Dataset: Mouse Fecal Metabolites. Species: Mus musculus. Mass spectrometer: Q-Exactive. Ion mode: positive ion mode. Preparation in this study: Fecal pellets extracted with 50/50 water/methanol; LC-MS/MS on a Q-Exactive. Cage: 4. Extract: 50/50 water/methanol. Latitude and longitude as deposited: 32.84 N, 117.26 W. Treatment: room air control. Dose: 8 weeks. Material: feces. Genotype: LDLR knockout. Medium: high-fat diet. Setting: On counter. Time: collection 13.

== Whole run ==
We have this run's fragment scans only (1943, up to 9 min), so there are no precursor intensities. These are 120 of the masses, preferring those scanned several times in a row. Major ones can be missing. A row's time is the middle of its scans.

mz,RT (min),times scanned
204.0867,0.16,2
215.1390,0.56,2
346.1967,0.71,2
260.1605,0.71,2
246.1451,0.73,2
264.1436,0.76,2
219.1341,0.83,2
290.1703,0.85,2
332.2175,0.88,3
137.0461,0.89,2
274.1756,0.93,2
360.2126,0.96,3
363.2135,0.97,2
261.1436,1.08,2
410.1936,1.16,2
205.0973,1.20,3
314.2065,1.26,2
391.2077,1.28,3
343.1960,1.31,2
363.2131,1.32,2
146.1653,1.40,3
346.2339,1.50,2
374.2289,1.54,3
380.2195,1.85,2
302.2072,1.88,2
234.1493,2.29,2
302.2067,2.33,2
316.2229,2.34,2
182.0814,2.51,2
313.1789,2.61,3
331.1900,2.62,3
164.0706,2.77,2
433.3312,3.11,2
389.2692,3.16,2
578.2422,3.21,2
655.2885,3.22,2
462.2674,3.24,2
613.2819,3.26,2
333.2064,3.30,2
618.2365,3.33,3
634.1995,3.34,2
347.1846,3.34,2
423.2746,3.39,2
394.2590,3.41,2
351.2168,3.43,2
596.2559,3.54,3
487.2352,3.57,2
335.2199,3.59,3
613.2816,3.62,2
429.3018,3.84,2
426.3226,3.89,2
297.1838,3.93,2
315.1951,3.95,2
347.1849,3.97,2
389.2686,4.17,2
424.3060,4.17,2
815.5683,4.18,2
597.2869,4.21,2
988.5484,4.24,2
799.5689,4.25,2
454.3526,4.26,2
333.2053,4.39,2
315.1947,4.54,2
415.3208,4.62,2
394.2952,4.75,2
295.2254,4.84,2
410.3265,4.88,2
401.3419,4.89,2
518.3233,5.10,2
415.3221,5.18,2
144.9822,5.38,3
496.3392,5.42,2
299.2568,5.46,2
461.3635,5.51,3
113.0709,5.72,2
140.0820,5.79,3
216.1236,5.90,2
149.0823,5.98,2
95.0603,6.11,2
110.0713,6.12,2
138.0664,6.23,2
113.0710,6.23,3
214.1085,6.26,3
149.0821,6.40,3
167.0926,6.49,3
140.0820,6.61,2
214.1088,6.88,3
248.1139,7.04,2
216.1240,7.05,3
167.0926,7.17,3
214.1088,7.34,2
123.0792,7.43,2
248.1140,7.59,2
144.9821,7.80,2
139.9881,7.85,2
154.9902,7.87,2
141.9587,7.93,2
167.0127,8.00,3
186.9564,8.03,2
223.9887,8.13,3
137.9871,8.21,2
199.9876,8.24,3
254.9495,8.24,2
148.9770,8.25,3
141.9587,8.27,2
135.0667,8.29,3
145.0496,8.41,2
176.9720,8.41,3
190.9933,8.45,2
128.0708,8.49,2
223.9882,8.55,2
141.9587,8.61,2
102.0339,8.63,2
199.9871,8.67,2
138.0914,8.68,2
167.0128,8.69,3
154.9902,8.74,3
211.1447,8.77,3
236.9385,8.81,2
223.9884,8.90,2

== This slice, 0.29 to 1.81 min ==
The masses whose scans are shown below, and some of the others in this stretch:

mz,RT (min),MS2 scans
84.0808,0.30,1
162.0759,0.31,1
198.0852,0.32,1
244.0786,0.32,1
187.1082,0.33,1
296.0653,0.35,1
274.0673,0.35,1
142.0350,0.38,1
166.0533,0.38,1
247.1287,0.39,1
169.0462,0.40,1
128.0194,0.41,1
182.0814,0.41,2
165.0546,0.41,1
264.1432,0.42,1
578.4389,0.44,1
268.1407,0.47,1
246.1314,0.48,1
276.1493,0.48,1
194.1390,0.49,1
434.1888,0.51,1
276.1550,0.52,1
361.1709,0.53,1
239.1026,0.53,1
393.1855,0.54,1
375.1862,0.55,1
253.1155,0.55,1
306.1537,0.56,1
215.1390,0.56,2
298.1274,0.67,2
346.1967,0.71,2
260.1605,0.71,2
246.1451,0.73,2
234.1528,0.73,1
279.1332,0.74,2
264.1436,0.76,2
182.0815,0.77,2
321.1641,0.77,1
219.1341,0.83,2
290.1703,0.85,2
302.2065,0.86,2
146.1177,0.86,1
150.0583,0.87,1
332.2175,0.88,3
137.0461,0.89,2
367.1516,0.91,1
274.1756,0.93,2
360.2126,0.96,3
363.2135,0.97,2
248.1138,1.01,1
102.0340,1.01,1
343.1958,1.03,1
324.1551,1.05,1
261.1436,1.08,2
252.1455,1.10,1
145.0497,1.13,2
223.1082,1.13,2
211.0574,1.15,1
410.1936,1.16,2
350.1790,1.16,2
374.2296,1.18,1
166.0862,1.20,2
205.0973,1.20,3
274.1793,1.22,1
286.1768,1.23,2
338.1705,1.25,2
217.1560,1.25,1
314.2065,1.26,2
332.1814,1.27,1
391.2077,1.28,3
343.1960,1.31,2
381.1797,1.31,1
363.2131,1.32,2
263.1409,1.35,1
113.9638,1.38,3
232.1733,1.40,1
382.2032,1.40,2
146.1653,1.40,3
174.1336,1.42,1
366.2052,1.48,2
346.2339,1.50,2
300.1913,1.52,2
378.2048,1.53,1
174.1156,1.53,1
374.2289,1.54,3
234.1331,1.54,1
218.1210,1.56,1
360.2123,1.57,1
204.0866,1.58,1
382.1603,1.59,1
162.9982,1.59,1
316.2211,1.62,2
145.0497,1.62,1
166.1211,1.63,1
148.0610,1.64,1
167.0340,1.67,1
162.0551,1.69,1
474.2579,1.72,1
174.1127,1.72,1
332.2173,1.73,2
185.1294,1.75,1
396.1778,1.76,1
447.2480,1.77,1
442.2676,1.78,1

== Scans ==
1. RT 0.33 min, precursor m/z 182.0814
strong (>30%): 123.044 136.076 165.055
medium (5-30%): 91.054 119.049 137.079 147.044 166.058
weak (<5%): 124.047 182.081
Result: Tyrosine, C9H11NO3, [M+H]+, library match (level 2). SMILES OC(=O)C(N)Cc1ccc(O)cc1.
Fragment ions:
91.054 = C7H7+ loss of C2H5NO3
119.049 = C8H7O+ loss of CH5NO2
123.044 = C7H7O2+ loss of C2H5NO
136.076 = C8H10NO+ loss of CH2O2
147.044 = C9H7O2+ loss of H2O + NH3
165.055 = C9H9O3+ loss of NH3
182.081 = C9H12NO3+ precursor

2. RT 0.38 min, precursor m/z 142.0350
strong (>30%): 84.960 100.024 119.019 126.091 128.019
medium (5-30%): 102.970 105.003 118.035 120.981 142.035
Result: Precursor loses C2H2O to 100.024. No confident formula. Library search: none.

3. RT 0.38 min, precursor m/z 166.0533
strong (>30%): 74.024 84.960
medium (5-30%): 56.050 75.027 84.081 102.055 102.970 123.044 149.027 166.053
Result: Likely Methionine sulfoxide, C[S+]([O-])CCC(N)C(=O)O (C5H11NO3S, [M+H]+). Likely class: Carboxylic acids and derivatives.
Possible structures for C5H11NO3S [M+H]+ (probability):
Methionine sulfoxide, C[S+]([O-])CCC(N)C(=O)O (0.81)
not listed (0.19)
Fragment ions:
56.050 = C3H6N+
74.024 = C2H4NO2+ loss of C3H8OS
84.081 = C5H10N+ loss of H2O3S
102.055 = C4H8NO2+ (*CCC(N)C(=O)O)
149.027 = C5H9O3S+ loss of NH3
166.053 = C5H12NO3S+ precursor

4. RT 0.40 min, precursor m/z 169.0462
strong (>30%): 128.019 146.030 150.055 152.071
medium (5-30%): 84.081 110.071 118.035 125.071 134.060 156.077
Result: No confident formula. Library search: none.

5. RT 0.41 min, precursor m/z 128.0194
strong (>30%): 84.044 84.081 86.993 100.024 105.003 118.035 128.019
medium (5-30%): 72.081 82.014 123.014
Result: Likely magnesium adduct ion: MgC3H6NO3+.

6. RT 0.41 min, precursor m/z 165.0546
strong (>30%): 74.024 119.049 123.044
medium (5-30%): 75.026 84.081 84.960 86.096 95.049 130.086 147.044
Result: Elutes with scan 1, and the two masses fit one molecule, C9H11NO3, as [M+H]+ there and [M+H-NH3]+ here. Going by this scan only: Precursor loses H2O to 147.044, C2H2O to 123.044, CH2O2 to 119.049. By mass alone: 86.096 C5H12N+. No confident formula. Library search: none.

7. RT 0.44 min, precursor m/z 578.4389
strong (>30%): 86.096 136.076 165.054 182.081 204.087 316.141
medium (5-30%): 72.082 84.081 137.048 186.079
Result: By mass alone: 136.076 C8H10NO+, 86.096 C5H12N+, 84.081 C5H10N+, 72.082 C4H10N+. No confident formula. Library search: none.

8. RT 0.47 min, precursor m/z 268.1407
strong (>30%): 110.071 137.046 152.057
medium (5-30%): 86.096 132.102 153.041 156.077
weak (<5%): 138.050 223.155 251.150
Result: Ion C11H18N5O3+, likely [M+H]+ of C11H17N5O3; structure open. Likely class: Carboxylic acids and derivatives. A better scan would help confirm this.
Fragment ions:
86.096 = C5H12N+
110.071 = C5H8N3+
132.102 = C6H14NO2+
137.046 = C5H5N4O+
152.057 = C5H6N5O+
153.041 = C5H5N4O2+
156.077 = C6H10N3O2+

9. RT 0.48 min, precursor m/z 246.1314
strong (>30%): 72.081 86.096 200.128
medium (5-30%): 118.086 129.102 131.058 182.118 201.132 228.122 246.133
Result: Precursor loses H2O to 228.122. By mass alone: 118.086 C5H12NO2+, 86.096 C5H12N+, 72.081 C4H10N+. No confident formula. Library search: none.

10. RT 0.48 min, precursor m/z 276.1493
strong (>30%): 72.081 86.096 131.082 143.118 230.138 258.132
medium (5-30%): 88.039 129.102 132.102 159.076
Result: By mass alone: 131.082 C5H11N2O2+, 88.039 C3H6NO2+, 86.096 C5H12N+, 72.081 C4H10N+. No confident formula. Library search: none.

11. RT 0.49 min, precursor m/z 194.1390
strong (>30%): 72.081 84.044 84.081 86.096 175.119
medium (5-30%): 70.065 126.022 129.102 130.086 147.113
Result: By mass alone: 147.113 C6H15N2O2+, 86.096 C5H12N+, 72.081 C4H10N+. No confident formula. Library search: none.

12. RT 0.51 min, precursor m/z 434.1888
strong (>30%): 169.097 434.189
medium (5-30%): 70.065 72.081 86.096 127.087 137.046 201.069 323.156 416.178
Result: Ion C17H32N5O4S2+, likely [M+H]+ of C17H31N5O4S2; structure open. Likely class: Carboxylic acids and derivatives.
Fragment ions:
70.065 = C4H8N+
72.081 = C4H10N+
86.096 = C5H12N+
127.087 = C6H11N2O+
169.097 = C8H13N2O2+
323.156 = C12H27N4O2S2+
416.178 = C17H30N5O3S2+ loss of H2O
434.189 = C17H32N5O4S2+ precursor

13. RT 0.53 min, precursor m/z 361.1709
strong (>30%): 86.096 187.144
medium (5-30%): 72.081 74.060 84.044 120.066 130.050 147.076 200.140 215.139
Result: Ion C14H25N4O7+, likely [M+H]+ of C14H24N4O7; structure open.
Fragment ions:
72.081 = C4H10N+
74.060 = C3H8NO+
84.044 = C4H6NO+
86.096 = C5H12N+
120.066 = C4H10NO3+
130.050 = C5H8NO3+
147.076 = C5H11N2O3+
187.144 = C9H19N2O2+
200.140 = C9H18N3O2+
215.139 = C10H19N2O3+

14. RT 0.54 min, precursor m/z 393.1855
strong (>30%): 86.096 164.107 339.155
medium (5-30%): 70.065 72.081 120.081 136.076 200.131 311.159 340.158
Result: Ion C16H29N2O9+, likely [M+H]+ of C16H28N2O9; structure open.
Fragment ions:
70.065 = C4H8N+
72.081 = C4H10N+
86.096 = C5H12N+
120.081 = C8H10N+
136.076 = C8H10NO+
164.107 = C10H14NO+
200.131 = C13H16N2+•
311.159 = C15H23N2O5+
339.155 = C16H23N2O6+ loss of 3 H2O

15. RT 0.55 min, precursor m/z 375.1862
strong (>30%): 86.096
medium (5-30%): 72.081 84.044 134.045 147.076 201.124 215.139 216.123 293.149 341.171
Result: Tentative composition C15H27N4O7+.
Fragment ions:
72.081 = C4H10N+
84.044 = C4H6NO+
86.096 = C5H12N+
134.045 = C4H8NO4+
147.076 = C5H11N2O3+
201.124 = C9H17N2O3+
215.139 = C10H19N2O3+
216.123 = C10H18NO4+

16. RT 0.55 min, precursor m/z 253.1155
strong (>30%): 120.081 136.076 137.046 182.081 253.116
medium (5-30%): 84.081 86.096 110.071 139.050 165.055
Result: Ion C10H18N2NaO4+, likely [M+Na]+ of C10H18N2O4; structure open. Likely class: Carboxylic acids and derivatives. Another ion of the same compound would help confirm this.
Fragment ions:
84.081 = C5H10N+
86.096 = C5H12N+
120.081 = C8H10N+
136.076 = C8H10NO+
165.055 = C9H9O3+
182.081 = C9H12NO3+
253.116 = C10H18N2NaO4+ precursor

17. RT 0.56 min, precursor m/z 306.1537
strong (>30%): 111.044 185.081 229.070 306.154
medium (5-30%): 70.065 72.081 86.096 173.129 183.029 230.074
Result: Tentative composition C13H24NO7+. A better scan would help confirm this.
Fragment ions:
70.065 = C4H8N+
72.081 = C4H10N+
86.096 = C5H12N+
111.044 = C6H7O2+
185.081 = C9H13O4+
229.070 = C10H13O6+
306.154 = C13H24NO7+ precursor

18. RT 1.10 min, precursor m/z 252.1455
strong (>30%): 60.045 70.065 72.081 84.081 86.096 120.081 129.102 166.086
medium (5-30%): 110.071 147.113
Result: Tentative composition C10H22NO6+. Another ion of the same compound would help confirm this.
Fragment ions:
60.045 = C2H6NO+
70.065 = C4H8N+
72.081 = C4H10N+
84.081 = C5H10N+
86.096 = C5H12N+
120.081 = C8H10N+
166.086 = C9H12NO2+

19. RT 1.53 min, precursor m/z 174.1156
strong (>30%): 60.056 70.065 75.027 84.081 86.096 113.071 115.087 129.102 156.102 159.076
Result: No confident formula. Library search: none.

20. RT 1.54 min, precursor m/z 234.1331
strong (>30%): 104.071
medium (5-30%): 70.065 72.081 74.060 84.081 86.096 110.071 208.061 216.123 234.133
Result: Tentatively Methyl pantothenate, COC(=O)CCNC(=O)C(O)C(C)(C)CO (C10H19NO5, [M+H]+).
Possible structures for C10H19NO5 [M+H]+ (probability):
Methyl pantothenate, COC(=O)CCNC(=O)C(O)C(C)(C)CO (0.55)
CC(CC(=O)O)NC(=O)C(O)C(C)(C)CO (0.03)
not listed (0.42)
Fragment ions:
70.065 = C4H8N+
72.081 = C4H10N+
74.060 = C3H8NO+
84.081 = C5H10N+
86.096 = C5H12N+
104.071 = C4H10NO2+
216.123 = C10H18NO4+ loss of H2O
234.133 = C10H20NO5+ precursor

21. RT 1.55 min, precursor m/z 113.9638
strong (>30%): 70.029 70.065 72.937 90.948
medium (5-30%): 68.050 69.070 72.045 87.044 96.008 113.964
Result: Likely iron adduct ion: FeC2H4NO+.

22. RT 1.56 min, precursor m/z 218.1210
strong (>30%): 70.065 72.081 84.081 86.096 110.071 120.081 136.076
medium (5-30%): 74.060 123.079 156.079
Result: By mass alone: 86.096 C5H12N+, 84.081 C5H10N+, 74.060 C3H8NO+, 72.081 C4H10N+, 70.065 C4H8N+. Ranked ion formulas (unconfirmed): C10H20NO2S+, score 0.50. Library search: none.

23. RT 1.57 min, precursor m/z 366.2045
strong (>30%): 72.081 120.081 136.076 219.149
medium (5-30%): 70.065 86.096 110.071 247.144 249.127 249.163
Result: Likely Val-Phe-Thr, CC(C)C(N)C(=O)NC(Cc1ccccc1)C(=O)NC(C(=O)O)C(C)O or a close isomer (C18H27N3O5, [M+H]+). Likely class: Polypeptides.
Fragment ions:
70.065 = C4H8N+
72.081 = C4H10N+
86.096 = C5H12N+
110.071 = C5H8N3+
120.081 = C8H10N+
136.076 = C8H10NO+
219.149 = C13H19N2O+
247.144 = C14H19N2O2+
249.127 = C16H15N3+•

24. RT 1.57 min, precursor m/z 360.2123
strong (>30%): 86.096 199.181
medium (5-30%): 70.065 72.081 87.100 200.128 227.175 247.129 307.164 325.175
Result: [M+H]+ of C16H29N3O6; a weak lead is Leu-Leu-Asp, CC(C)CC(N)C(=O)NC(CC(C)C)C(=O)NC(CC(=O)O)C(=O)O or something close to it.
Possible structures for C16H29N3O6 [M+H]+ (probability):
Leu-Leu-Asp, CC(C)CC(N)C(=O)NC(CC(C)C)C(=O)NC(CC(=O)O)C(=O)O (0.30)
Leu-Ile-Asp, CCC(C)C(NC(=O)C(N)CC(C)C)C(=O)NC(CC(=O)O)C(=O)O (0.07)
Ile-Leu-Asp, CCC(C)C(N)C(=O)NC(CC(C)C)C(=O)NC(CC(=O)O)C(=O)O (0.05)
Ile-Ile-Asp, CCC(C)C(N)C(=O)NC(C(=O)NC(CC(=O)O)C(=O)O)C(C)CC (0.05)
not listed (0.53)
Fragment ions:
70.065 = C4H8N+
72.081 = C4H10N+
86.096 = C5H12N+
199.181 = C11H23N2O+
200.128 = C10H18NO3+
227.175 = C12H23N2O2+
247.129 = C10H19N2O5+
307.164 = C16H23N2O4+ loss of 2 H2O + NH3
325.175 = C16H25N2O5+ loss of H2O + NH3

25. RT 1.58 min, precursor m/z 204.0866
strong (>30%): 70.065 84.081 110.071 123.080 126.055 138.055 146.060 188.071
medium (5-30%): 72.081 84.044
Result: Tentative composition C8H14NO5+.

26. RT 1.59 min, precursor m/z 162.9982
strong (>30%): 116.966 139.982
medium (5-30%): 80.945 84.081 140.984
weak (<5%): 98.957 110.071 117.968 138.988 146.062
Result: Likely inorganic or metal-containing ion.

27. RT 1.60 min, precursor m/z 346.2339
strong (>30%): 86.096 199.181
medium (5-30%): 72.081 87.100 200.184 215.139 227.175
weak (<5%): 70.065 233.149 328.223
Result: [M+H]+ of C16H31N3O5; a weak lead is Leu-Leu-Thr, CC(C)CC(N)C(=O)NC(CC(C)C)C(=O)NC(C(=O)O)C(C)O or something close to it. Likely class: Polypeptides.
Fragment ions:
70.065 = C4H8N+
72.081 = C4H10N+
86.096 = C5H12N+
199.181 = C11H23N2O+
215.139 = C10H19N2O3+
227.175 = C12H23N2O2+

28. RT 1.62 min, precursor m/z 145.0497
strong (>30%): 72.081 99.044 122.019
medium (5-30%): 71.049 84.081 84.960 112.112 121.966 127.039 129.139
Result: Precursor loses H2O to 127.039, CH2O2 to 99.044, C2H2O3 to 71.049. By mass alone: 71.049 C4H7O+. No confident formula. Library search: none.

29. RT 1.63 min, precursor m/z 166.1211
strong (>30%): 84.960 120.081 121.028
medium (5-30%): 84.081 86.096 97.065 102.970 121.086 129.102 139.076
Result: By mass alone: 120.081 C8H10N+, 86.096 C5H12N+, 84.081 C5H10N+. No confident formula. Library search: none.

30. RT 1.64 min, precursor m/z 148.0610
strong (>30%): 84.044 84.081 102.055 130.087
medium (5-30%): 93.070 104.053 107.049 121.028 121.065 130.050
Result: glutamic acid, NC(CCC(=O)O)C(=O)O; C5H9NO4, [M+H]+. No standard was run.

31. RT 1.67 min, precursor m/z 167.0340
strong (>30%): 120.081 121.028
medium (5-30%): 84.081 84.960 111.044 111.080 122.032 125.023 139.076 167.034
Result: Precursor loses C2H2O to 125.023, CH2O2 to 121.028. No confident formula. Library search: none.

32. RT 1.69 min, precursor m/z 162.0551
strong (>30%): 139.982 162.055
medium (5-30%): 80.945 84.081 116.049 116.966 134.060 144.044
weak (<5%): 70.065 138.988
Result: Ion C9H8NO2+, likely [M+H]+ of C9H7NO2; structure open.

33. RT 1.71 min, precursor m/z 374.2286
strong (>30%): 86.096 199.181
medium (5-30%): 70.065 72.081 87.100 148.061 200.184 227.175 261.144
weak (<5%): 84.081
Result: [M+H]+ of C17H31N3O6; a weak lead is Ile-Ile-Glu, CCC(C)C(N)C(=O)NC(C(=O)NC(CCC(=O)O)C(=O)O)C(C)CC or something close to it.
Possible structures for C17H31N3O6 [M+H]+ (probability):
Ile-Ile-Glu, CCC(C)C(N)C(=O)NC(C(=O)NC(CCC(=O)O)C(=O)O)C(C)CC (0.16)
Leu-Leu-Glu, CC(C)CC(N)C(=O)NC(CC(C)C)C(=O)NC(CCC(=O)O)C(=O)O (0.10)
Ile-Leu-Glu, CCC(C)C(N)C(=O)NC(CC(C)C)C(=O)NC(CCC(=O)O)C(=O)O (0.07)
Leu-Ile-Glu, CCC(C)C(NC(=O)C(N)CC(C)C)C(=O)NC(CCC(=O)O)C(=O)O (0.05)
not listed (0.62)
Fragment ions:
70.065 = C4H8N+
72.081 = C4H10N+
86.096 = C5H12N+
148.061 = C5H10NO4+
199.181 = C11H23N2O+
227.175 = C12H23N2O2+
261.144 = C11H21N2O5+

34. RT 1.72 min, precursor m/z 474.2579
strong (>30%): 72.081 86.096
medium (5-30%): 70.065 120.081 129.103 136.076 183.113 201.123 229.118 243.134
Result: Ion C20H36N5O8+, likely [M+H]+ of C20H35N5O8; structure open. A better scan would help confirm this.
Fragment ions:
70.065 = C4H8N+
72.081 = C4H10N+
86.096 = C5H12N+
120.081 = C8H10N+
129.103 = C6H13N2O+
136.076 = C8H10NO+
183.113 = C9H15N2O2+
201.123 = C9H17N2O3+
229.118 = C10H17N2O4+
243.134 = C11H19N2O4+

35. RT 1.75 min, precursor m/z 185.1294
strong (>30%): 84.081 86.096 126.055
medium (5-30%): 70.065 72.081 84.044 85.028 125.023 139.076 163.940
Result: Tentative composition C9H17N2O2+. A better scan would help confirm this.
Fragment ions:
70.065 = C4H8N+
72.081 = C4H10N+
84.044 = C4H6NO+
84.081 = C5H10N+
85.028 = C4H5O2+
86.096 = C5H12N+ loss of C4H5NO2
126.055 = C6H8NO2+ loss of C3H9N
139.076 = C8H11O2+ loss of CH6N2

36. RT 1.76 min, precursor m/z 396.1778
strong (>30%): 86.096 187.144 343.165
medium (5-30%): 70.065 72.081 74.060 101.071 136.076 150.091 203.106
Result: Ion C18H26N3O7+, likely [M+H]+ of C18H25N3O7; structure open. A better scan would help confirm this.
Possible structures for C18H25N3O7 [M+H]+ (probability):
Thr-Glu-Phe, CC(O)C(N)C(=O)NC(CCC(=O)O)C(=O)NC(Cc1ccccc1)C(=O)O (0.44)
Glu-Thr-Phe, CC(O)C(NC(=O)C(N)CCC(=O)O)C(=O)NC(Cc1ccccc1)C(=O)O (0.05)
not listed (0.51)
Fragment ions:
70.065 = C4H8N+
72.081 = C4H10N+
74.060 = C3H8NO+
86.096 = C5H12N+
101.071 = C4H9N2O+
136.076 = C8H10NO+
150.091 = C9H12NO+
187.144 = C9H19N2O2+

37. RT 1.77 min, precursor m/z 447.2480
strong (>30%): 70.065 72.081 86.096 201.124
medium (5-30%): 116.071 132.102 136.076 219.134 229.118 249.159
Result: Ion C19H35N4O8+, likely [M+H]+ of C19H34N4O8; structure open. Likely class: Polypeptides.
Possible structures for C19H34N4O8 [M+H]+ (probability):
CCC(C)C(NC(=O)C(CO)NC(=O)C(CC(=O)O)NC(=O)C(N)CC(C)C)C(=O)O (in silico) (0.08)
CC(C)CC(N)C(=O)NC(CC(=O)O)C(=O)NC(CO)C(=O)NC(CC(C)C)C(=O)O (in silico) (0.04)
not listed (0.88)
Fragment ions:
70.065 = C4H8N+
72.081 = C4H10N+
86.096 = C5H12N+
116.071 = C5H10NO2+
132.102 = C6H14NO2+
136.076 = C8H10NO+
201.124 = C9H17N2O3+
219.134 = C9H19N2O4+
229.118 = C10H17N2O4+
249.159 = C14H21N2O2+

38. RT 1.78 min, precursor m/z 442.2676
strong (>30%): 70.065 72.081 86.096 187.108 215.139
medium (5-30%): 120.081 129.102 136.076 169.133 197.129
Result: Tentative composition C20H36N5O6+. Another ion of the same compound would help confirm this.
Fragment ions:
70.065 = C4H8N+
72.081 = C4H10N+
86.096 = C5H12N+
120.081 = C8H10N+
129.102 = C6H13N2O+
136.076 = C8H10NO+
169.133 = C9H17N2O+
187.108 = C8H15N2O3+
197.129 = C10H17N2O2+
215.139 = C10H19N2O3+

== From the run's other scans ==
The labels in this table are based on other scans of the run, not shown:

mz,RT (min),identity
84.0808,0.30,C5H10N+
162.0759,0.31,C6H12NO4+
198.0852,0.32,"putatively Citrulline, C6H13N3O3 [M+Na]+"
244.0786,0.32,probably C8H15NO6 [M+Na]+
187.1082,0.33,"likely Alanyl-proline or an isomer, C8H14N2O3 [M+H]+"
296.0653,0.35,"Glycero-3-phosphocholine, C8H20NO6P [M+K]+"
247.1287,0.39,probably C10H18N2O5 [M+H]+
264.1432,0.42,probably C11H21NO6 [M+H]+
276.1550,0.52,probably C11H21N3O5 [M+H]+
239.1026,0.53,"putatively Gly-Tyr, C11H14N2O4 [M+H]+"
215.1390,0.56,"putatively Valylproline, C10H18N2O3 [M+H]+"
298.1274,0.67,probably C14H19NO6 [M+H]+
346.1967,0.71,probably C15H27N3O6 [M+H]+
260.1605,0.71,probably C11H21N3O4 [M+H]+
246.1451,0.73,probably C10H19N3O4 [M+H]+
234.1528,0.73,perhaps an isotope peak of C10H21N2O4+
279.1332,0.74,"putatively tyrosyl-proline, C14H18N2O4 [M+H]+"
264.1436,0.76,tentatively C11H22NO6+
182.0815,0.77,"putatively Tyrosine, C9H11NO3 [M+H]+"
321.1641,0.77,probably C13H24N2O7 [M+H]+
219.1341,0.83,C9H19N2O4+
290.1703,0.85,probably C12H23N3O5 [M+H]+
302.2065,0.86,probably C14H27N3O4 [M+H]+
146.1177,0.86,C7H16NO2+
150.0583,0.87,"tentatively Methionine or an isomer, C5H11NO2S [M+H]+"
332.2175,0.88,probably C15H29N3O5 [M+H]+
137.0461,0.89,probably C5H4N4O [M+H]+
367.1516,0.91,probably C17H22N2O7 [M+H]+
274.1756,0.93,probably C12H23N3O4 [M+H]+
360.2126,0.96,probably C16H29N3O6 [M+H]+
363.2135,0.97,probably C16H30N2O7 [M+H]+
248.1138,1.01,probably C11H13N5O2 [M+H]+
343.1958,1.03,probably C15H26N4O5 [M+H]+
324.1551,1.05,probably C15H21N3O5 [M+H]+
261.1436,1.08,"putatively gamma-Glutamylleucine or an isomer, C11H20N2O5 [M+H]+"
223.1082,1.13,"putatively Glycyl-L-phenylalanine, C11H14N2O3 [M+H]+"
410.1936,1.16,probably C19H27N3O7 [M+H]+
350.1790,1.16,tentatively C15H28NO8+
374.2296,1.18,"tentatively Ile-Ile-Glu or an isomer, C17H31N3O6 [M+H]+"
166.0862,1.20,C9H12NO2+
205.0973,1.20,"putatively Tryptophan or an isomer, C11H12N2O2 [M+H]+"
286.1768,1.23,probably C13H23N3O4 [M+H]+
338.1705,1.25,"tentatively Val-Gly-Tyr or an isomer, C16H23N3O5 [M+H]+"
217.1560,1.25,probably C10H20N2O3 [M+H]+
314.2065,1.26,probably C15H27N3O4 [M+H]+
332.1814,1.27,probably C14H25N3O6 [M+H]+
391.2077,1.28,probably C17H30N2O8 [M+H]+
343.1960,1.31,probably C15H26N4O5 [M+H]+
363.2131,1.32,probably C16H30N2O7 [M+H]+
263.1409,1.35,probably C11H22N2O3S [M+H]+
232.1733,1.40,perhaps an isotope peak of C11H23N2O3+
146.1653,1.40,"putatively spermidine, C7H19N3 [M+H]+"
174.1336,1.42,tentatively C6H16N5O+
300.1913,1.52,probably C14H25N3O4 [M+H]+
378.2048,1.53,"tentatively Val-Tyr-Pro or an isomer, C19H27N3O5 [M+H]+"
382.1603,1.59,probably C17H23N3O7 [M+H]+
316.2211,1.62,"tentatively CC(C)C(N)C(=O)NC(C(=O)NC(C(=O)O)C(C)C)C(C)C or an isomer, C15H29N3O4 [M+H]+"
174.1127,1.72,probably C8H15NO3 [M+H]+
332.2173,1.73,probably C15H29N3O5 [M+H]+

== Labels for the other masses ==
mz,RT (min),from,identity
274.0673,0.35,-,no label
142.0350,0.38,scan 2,no label
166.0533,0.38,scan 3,"likely Methionine sulfoxide, C5H11NO3S [M+H]+"
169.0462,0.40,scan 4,no label
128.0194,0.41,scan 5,probably a magnesium adduct ion
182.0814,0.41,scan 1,"putatively Tyrosine, C9H11NO3 [M+H]+"
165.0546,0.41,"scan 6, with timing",probably [M+H-NH3]+ of the molecule that gives 182.0814 (putatively Tyrosine)
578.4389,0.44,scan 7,no label
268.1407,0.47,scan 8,probably C11H17N5O3 [M+H]+
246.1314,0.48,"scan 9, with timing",probably [M+H-H2O]+ of the molecule that gives 264.1432 (C11H21NO6)
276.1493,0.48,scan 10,no label
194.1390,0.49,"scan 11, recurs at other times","no label (perhaps background, or a peak's tail)"
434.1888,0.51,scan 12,probably C17H31N5O4S2 [M+H]+
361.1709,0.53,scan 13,probably C14H24N4O7 [M+H]+
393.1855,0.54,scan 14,probably C16H28N2O9 [M+H]+
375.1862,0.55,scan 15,tentatively C15H27N4O7+
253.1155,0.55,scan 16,probably C10H18N2O4 [M+Na]+
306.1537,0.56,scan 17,tentatively C13H24NO7+
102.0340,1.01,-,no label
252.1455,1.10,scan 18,tentatively C10H22NO6+
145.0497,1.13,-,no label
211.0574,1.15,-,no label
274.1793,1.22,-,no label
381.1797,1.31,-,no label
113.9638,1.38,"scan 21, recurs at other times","probably an iron adduct ion (perhaps background, or a peak's tail)"
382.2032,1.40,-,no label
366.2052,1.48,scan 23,"likely Val-Phe-Thr or an isomer, C18H27N3O5 [M+H]+"
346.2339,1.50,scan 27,"tentatively Leu-Leu-Thr or an isomer, C16H31N3O5 [M+H]+"
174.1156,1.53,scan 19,no label
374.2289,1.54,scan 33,"tentatively Ile-Ile-Glu or an isomer, C17H31N3O6 [M+H]+"
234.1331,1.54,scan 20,"tentatively Methyl pantothenate, C10H19NO5 [M+H]+"
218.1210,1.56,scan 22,no label
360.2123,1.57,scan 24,"tentatively Leu-Leu-Asp or an isomer, C16H29N3O6 [M+H]+"
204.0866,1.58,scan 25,tentatively C8H14NO5+
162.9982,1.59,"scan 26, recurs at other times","probably an inorganic or metal-containing ion (perhaps background, or a peak's tail)"
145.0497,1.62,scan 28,no label
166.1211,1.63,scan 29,no label
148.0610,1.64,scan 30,"likely glutamic acid, C5H9NO4 [M+H]+"
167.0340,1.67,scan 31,no label
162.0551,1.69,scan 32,probably C9H7NO2 [M+H]+
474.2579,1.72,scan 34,probably C20H35N5O8 [M+H]+
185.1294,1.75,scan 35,tentatively C9H17N2O2+
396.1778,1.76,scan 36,probably C18H25N3O7 [M+H]+
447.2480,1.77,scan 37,probably C19H34N4O8 [M+H]+
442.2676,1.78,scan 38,tentatively C20H36N5O6+

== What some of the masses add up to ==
- At 0.41 min, 2 masses probably come from one molecule, putatively Tyrosine (C9H11NO3): 182.0814 [M+H]+ and 165.0546 [M+H-NH3]+.
- At 0.42 min, 2 masses probably come from one molecule, C11H21NO6: 264.1432 [M+H]+ and 246.1314 [M+H-H2O]+.